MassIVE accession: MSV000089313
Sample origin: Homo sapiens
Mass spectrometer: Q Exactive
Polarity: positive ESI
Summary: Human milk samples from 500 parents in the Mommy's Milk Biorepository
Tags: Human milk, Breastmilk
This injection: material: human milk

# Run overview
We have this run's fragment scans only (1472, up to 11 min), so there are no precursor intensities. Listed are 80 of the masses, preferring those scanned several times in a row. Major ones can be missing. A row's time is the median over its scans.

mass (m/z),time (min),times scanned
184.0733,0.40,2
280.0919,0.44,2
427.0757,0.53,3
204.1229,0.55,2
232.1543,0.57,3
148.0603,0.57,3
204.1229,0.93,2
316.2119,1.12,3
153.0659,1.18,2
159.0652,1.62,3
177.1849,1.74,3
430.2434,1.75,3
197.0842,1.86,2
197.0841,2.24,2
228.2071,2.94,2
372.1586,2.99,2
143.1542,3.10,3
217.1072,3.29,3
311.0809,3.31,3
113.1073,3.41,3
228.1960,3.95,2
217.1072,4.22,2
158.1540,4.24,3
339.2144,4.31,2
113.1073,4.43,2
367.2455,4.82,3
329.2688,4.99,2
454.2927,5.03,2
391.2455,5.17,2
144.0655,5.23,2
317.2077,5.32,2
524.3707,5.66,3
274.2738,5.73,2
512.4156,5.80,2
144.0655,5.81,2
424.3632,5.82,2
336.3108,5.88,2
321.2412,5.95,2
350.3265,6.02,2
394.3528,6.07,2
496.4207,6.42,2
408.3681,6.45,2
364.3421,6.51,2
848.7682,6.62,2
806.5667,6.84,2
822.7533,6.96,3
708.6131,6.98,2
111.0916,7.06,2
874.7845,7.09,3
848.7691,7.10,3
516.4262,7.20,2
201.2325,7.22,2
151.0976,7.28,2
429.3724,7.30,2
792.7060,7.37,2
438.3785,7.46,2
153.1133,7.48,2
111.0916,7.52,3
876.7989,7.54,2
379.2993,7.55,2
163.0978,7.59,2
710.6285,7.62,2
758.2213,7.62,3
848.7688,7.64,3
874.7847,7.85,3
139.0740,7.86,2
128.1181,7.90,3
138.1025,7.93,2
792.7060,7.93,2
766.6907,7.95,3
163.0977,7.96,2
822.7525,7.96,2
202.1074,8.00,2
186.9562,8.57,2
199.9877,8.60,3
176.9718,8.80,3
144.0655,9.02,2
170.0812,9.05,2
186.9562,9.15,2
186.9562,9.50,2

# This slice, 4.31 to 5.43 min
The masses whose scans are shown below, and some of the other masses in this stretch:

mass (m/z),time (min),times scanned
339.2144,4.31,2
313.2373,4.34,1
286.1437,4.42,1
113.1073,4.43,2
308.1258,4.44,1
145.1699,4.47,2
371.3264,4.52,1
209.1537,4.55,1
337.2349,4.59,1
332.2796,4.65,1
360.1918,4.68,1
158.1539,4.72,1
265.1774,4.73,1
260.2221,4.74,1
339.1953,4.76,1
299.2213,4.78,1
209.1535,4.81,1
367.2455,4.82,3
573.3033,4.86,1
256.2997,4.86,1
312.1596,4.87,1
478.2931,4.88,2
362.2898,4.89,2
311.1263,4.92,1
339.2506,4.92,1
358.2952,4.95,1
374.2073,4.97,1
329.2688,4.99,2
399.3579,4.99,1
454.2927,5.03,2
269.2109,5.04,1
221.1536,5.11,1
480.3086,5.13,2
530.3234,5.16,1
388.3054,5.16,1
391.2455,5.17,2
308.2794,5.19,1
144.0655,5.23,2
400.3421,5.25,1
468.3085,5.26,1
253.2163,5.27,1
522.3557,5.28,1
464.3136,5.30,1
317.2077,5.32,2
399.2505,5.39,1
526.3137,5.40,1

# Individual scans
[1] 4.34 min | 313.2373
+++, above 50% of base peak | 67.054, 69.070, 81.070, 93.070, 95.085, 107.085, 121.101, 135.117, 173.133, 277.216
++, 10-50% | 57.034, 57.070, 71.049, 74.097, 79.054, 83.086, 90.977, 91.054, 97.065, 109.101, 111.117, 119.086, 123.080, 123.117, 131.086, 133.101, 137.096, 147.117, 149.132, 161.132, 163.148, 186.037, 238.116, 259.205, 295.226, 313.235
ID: Composition C18H33O4+; not identified further. Estimated probability 1.00.
Fragment ions: 313.235: C18H33O4+ precursor; 295.226: C18H31O3+ loss of H2O; 277.216: C18H29O2+ loss of 2 H2O; 259.205: C18H27O+ loss of 3 H2O; 163.148: C12H19+; 161.132: C12H17+; 149.132: C11H17+; 147.117: C11H15+; 137.096: C9H13O+; 135.117: C10H15+; 133.101: C10H13+; 131.086: C10H11+; 123.117: C9H15+; 123.080: C8H11O+; 121.101: C9H13+; 119.086: C9H11+; 111.117: C8H15+; 109.101: C8H13+; 107.085: C8H11+; 97.065: C6H9O+; 95.085: C7H11+; 93.070: C7H9+; 91.054: C7H7+; 83.086: C6H11+; 81.070: C6H9+; 79.054: C6H7+; 71.049: C4H7O+; 69.070: C5H9+; 67.054: C5H7+; 57.070: C4H9+; 57.034: C3H5O+

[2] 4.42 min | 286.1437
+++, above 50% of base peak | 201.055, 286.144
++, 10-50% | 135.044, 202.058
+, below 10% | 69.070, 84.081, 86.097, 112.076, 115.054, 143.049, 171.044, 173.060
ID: Piperine, C17H19NO3, [M+H]+, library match (level 2). SMILES O=C(C=CC=Cc1ccc2c(c1)OCO2)N1CCCCC1.
Fragment ions: 286.144: C17H20NO3+ precursor; 201.055: C12H9O3+ (piece *C(=O)C=CC=Cc1ccc2c(c1)OCO2); 173.060: C11H9O2+ (piece *C=CC=Cc1ccc2c(c1)OCO2); 171.044: C11H7O2+; 143.049: C10H7O+; 135.044: C8H7O2+; 115.054: C9H7+; 112.076: C6H10NO+ (piece *C(=O)N1CCCCC1); 86.097: C5H12N+ (piece *N1CCCCC1); 84.081: C5H10N+ tetrahydropyridinium (piperidine type); 69.070: C5H9+

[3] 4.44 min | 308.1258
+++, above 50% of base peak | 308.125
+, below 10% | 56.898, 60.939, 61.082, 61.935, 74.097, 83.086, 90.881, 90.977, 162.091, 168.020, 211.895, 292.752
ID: Elutes with scan 2, and the two masses fit one molecule, C17H19NO3, as [M+H]+ there and [M+Na]+ here. That would make the ion C17H19NNaO3+.

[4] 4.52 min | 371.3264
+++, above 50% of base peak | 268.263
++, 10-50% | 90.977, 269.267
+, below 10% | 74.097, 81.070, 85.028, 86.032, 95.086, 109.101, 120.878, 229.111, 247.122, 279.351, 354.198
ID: Composition C21H43N2O3+; not identified further. Estimated probability 0.99.
Fragment ions: 268.263: C17H34NO+; 85.028: C4H5O2+; 74.097: C4H12N+

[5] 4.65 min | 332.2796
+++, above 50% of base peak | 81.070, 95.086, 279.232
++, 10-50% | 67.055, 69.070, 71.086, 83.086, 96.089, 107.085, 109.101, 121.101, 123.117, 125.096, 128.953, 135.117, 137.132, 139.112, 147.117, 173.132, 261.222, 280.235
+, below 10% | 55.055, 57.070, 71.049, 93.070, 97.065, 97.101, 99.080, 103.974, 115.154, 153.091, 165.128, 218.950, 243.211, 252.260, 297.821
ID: Ion C18H38NO4+, likely [M+NH4]+ of C18H34O4; structure open. Estimated probability 0.93.
Fragment ions: 279.232: C18H31O2+ loss of 2 H2O + NH3; 261.222: C18H29O+; 243.211: C18H27+; 173.132: C13H17+; 165.128: C11H17O+; 153.091: C9H13O2+; 147.117: C11H15+; 139.112: C9H15O+; 137.132: C10H17+; 135.117: C10H15+; 125.096: C8H13O+; 123.117: C9H15+; 121.101: C9H13+; 109.101: C8H13+; 107.085: C8H11+; 99.080: C6H11O+; 97.101: C7H13+; 97.065: C6H9O+; 95.086: C7H11+; 93.070: C7H9+; 83.086: C6H11+; 81.070: C6H9+; 71.086: C5H11+; 71.049: C4H7O+; 69.070: C5H9+; 67.055: C5H7+; 57.070: C4H9+; 55.055: C4H7+

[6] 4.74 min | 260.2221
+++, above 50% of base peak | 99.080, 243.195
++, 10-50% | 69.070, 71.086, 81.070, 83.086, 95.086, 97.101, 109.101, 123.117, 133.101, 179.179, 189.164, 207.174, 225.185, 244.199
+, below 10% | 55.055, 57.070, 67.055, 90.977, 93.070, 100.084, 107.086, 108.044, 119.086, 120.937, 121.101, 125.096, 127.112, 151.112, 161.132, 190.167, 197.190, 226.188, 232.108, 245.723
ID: Composition C14H30NO3+; not identified further. Estimated probability 1.00.
Fragment ions: 243.195: C14H27O3+ loss of NH3; 225.185: C14H25O2+ loss of H2O + NH3; 207.174: C14H23O+ loss of 2 H2O + NH3; 197.190: C13H25O+ loss of CH5NO2; 189.164: C14H21+; 179.179: C13H23+; 161.132: C12H17+; 133.101: C10H13+; 127.112: C8H15O+; 125.096: C8H13O+; 123.117: C9H15+; 121.101: C9H13+; 119.086: C9H11+; 109.101: C8H13+; 107.086: C8H11+; 99.080: C6H11O+; 97.101: C7H13+; 95.086: C7H11+; 93.070: C7H9+; 83.086: C6H11+; 81.070: C6H9+; 71.086: C5H11+; 69.070: C5H9+; 67.055: C5H7+; 57.070: C4H9+; 55.055: C4H7+

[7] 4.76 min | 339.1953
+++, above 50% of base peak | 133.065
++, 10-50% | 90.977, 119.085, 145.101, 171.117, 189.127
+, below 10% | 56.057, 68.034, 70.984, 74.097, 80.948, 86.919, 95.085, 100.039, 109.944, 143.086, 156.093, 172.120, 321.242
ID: Composition C22H27O3+; not identified further. Estimated probability 1.00. Class: Benzene and substituted derivatives.
Fragment ions: 189.127: C13H17O+; 171.117: C13H15+; 145.101: C11H13+; 143.086: C11H11+; 133.065: C9H9O+; 119.085: C9H11+

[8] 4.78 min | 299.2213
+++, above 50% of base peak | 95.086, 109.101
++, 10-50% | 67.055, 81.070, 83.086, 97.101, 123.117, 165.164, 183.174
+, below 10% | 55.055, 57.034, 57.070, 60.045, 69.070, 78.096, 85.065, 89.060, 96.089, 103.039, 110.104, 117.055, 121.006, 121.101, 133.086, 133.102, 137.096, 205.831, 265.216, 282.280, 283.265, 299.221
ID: Composition C17H31O4+; not identified further. Estimated probability 0.99.
Fragment ions: 299.221: C17H31O4+ precursor; 183.174: C12H23O+; 165.164: C12H21+; 123.117: C9H15+; 117.055: C5H9O3+; 109.101: C8H13+; 103.039: C4H7O3+; 97.101: C7H13+; 95.086: C7H11+; 83.086: C6H11+; 81.070: C6H9+; 69.070: C5H9+; 67.055: C5H7+; 57.070: C4H9+; 55.055: C4H7+

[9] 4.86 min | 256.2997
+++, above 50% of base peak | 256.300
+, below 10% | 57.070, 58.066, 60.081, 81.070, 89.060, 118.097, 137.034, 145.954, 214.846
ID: Composition C17H38N+; not identified further. Estimated probability 1.00. Class: Organonitrogen compounds.
Fragment ions: 256.300: C17H38N+ precursor; 60.081: C3H10N+; 58.066: C3H8N+; 57.070: C4H9+

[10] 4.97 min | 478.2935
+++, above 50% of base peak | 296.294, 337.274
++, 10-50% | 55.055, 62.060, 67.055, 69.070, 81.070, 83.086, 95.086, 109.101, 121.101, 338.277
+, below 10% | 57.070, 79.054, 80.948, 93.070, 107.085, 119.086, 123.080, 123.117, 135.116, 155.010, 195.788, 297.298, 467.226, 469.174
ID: lysophosphatidylethanolamine; LPE 18:2; C23H44NO7P; [M+H]+.
Fragment ions: 337.274: C21H37O3+; 296.294: C19H38NO+; 155.010: C3H8O5P+; 135.116: C10H15+; 123.117: C9H15+; 123.080: C8H11O+; 121.101: C9H13+; 119.086: C9H11+; 109.101: C8H13+; 107.085: C8H11+; 95.086: C7H11+; 93.070: C7H9+; 83.086: C6H11+; 81.070: C6H9+; 79.054: C6H7+; 69.070: C5H9+; 67.055: C5H7+; 62.060: C2H8NO+; 57.070: C4H9+; 55.055: C4H7+

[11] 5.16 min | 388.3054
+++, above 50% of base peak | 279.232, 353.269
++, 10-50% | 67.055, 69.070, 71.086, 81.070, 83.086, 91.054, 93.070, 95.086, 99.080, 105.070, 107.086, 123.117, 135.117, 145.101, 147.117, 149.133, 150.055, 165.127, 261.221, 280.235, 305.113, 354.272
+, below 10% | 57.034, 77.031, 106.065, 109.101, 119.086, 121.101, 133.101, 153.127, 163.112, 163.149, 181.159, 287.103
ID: Composition C21H42NO5+; not identified further. Estimated probability 1.00.
Fragment ions: 353.269: C21H37O4+ loss of H2O + NH3; 279.232: C18H31O2+; 261.221: C18H29O+; 181.159: C12H21O+; 165.127: C11H17O+; 163.149: C12H19+; 163.112: C11H15O+; 153.127: C10H17O+; 150.055: C8H8NO2+; 149.133: C11H17+; 147.117: C11H15+; 145.101: C11H13+; 135.117: C10H15+; 133.101: C10H13+; 123.117: C9H15+; 121.101: C9H13+; 119.086: C9H11+; 109.101: C8H13+; 107.086: C8H11+; 105.070: C8H9+; 99.080: C6H11O+; 95.086: C7H11+; 93.070: C7H9+; 91.054: C7H7+; 83.086: C6H11+; 81.070: C6H9+; 71.086: C5H11+; 69.070: C5H9+; 67.055: C5H7+; 57.034: C3H5O+

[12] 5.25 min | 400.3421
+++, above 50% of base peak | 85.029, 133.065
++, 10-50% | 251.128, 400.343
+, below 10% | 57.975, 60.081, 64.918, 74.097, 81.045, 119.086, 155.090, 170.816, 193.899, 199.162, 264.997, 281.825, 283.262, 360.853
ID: Composition C23H46NO4+; not identified further. Estimated probability 1.00.
Fragment ions: 400.343: C23H46NO4+ precursor; 283.262: C18H35O2+; 133.065: C9H9O+; 85.029: C4H5O2+; 60.081: C3H10N+

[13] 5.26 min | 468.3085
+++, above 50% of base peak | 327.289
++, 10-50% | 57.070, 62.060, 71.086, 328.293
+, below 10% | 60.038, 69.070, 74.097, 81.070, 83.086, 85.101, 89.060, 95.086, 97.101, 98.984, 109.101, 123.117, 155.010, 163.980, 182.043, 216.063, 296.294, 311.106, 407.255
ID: LPE 17:0, C22H46NO7P, [M+H]+; lysophosphatidylethanolamine by its class-specific fragments. Branching and the place of the chain on the backbone are not determined.
Fragment ions: 407.255: C20H40O6P+ loss of C2H7NO; 327.289: C20H39O3+; 296.294: C19H38NO+; 155.010: C3H8O5P+; 109.101: C8H13+; 95.086: C7H11+; 85.101: C6H13+; 83.086: C6H11+; 74.097: C4H12N+; 71.086: C5H11+; 62.060: C2H8NO+; 57.070: C4H9+

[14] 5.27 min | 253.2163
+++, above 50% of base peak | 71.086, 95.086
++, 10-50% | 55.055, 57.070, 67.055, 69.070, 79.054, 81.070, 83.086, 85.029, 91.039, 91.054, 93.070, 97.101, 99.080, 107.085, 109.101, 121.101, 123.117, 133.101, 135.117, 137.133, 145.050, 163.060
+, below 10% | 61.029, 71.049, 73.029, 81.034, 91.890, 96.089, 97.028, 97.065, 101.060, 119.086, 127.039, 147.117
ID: Composition C16H29O2+; not identified further. Estimated probability 1.00. Class: Fatty Acyls.
Fragment ions: 137.133: C10H17+; 135.117: C10H15+; 133.101: C10H13+; 123.117: C9H15+; 121.101: C9H13+; 119.086: C9H11+; 109.101: C8H13+; 107.085: C8H11+; 101.060: C5H9O2+; 99.080: C6H11O+; 97.101: C7H13+; 97.065: C6H9O+; 97.028: C5H5O2+; 95.086: C7H11+; 93.070: C7H9+; 91.054: C7H7+; 85.029: C4H5O2+; 83.086: C6H11+; 81.070: C6H9+; 81.034: C5H5O+; 79.054: C6H7+; 73.029: C3H5O2+; 71.086: C5H11+; 71.049: C4H7O+; 69.070: C5H9+; 67.055: C5H7+; 61.029: C2H5O2+; 57.070: C4H9+; 55.055: C4H7+
Structure candidates for C16H30O3 [M+H-H2O]+, most likely first: 11-Oxohexadecanoic acid, CCCCCC(=O)CCCCCCCCCC(=O)O, p=0.39; other, p=0.61

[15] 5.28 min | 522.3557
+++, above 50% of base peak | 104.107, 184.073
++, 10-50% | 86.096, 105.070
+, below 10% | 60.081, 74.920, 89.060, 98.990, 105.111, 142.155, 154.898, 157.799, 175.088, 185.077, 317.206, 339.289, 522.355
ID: LPC 18:1, C26H52NO7P, [M+H]+; lysophosphatidylcholine by its class-specific fragments. Double-bond position and branching are not determined.
Fragment ions: 522.355: C26H53NO7P+ precursor; 339.289: C21H39O3+; 184.073: C5H15NO4P+; 105.070: C8H9+; 104.107: C5H14NO+; 86.096: C5H12N+; 60.081: C3H10N+

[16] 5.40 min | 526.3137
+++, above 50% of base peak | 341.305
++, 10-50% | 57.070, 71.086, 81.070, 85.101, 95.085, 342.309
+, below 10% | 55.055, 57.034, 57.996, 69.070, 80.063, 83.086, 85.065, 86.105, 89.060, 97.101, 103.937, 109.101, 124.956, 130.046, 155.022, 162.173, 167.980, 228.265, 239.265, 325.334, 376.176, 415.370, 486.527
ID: Composition C24H49NO9P+; not identified further. Estimated probability 1.00.
Fragment ions: 341.305: C21H41O3+; 109.101: C8H13+; 97.101: C7H13+; 95.085: C7H11+; 89.060: C4H9O2+; 85.101: C6H13+; 83.086: C6H11+; 81.070: C6H9+; 71.086: C5H11+; 69.070: C5H9+; 57.070: C4H9+; 57.034: C3H5O+

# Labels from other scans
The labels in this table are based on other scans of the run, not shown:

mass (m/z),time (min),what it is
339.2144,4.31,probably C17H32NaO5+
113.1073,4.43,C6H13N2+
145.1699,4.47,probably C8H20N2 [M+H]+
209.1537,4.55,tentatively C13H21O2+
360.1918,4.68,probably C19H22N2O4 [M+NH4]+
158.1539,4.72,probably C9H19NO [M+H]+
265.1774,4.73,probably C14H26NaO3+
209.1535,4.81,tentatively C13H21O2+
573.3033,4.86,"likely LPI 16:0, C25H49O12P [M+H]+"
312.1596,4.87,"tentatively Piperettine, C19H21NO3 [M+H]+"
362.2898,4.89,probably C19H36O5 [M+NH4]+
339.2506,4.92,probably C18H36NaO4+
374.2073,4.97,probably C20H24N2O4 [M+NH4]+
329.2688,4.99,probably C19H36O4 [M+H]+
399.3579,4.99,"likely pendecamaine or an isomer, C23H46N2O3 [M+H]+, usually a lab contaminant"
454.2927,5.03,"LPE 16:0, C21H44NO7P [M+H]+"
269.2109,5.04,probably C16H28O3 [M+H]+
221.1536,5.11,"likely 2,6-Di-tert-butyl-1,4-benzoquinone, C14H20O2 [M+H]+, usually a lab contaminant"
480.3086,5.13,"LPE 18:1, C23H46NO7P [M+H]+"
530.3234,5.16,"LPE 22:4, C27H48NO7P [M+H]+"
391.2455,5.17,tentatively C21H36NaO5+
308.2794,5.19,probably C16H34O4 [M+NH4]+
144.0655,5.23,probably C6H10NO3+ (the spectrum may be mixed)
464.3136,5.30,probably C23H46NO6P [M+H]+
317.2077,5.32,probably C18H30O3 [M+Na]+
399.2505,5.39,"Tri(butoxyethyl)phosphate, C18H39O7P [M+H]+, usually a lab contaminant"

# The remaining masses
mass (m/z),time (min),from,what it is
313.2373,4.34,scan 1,C18H33O4+
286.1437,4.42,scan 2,"putatively Piperine, C17H19NO3 [M+H]+"
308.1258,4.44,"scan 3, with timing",probably [M+Na]+ of the molecule that gives 286.1437 (putatively Piperine)
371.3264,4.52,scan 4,C21H43N2O3+
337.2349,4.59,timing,probably [M+Na]+ of the molecule that gives 332.2796 (C18H34O4)
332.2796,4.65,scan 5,probably C18H34O4 [M+NH4]+
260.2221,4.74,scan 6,C14H30NO3+
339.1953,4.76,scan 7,C22H27O3+
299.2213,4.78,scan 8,C17H31O4+
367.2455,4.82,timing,probably [M+Na]+ of the molecule that gives 362.2898 (C19H36O5)
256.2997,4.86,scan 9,C17H38N+
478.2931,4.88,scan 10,"LPE 18:2, C23H44NO7P [M+H]+"
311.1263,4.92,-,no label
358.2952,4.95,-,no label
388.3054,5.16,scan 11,C21H42NO5+
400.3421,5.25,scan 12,C23H46NO4+
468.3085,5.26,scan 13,"LPE 17:0, C22H46NO7P [M+H]+"
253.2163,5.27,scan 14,C16H29O2+
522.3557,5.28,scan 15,"LPC 18:1, C26H52NO7P [M+H]+"
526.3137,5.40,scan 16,C24H49NO9P+

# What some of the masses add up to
- At 4.42 min, 2 masses probably come from one molecule, putatively Piperine (C17H19NO3): 286.1437 [M+H]+ and 308.1258 [M+Na]+.
- At 4.65 min, 2 masses probably come from one molecule, C18H34O4: 332.2796 [M+NH4]+ and 337.2349 [M+Na]+.
- At 4.89 min, 2 masses probably come from one molecule, C19H36O5: 362.2898 [M+NH4]+ and 367.2455 [M+Na]+.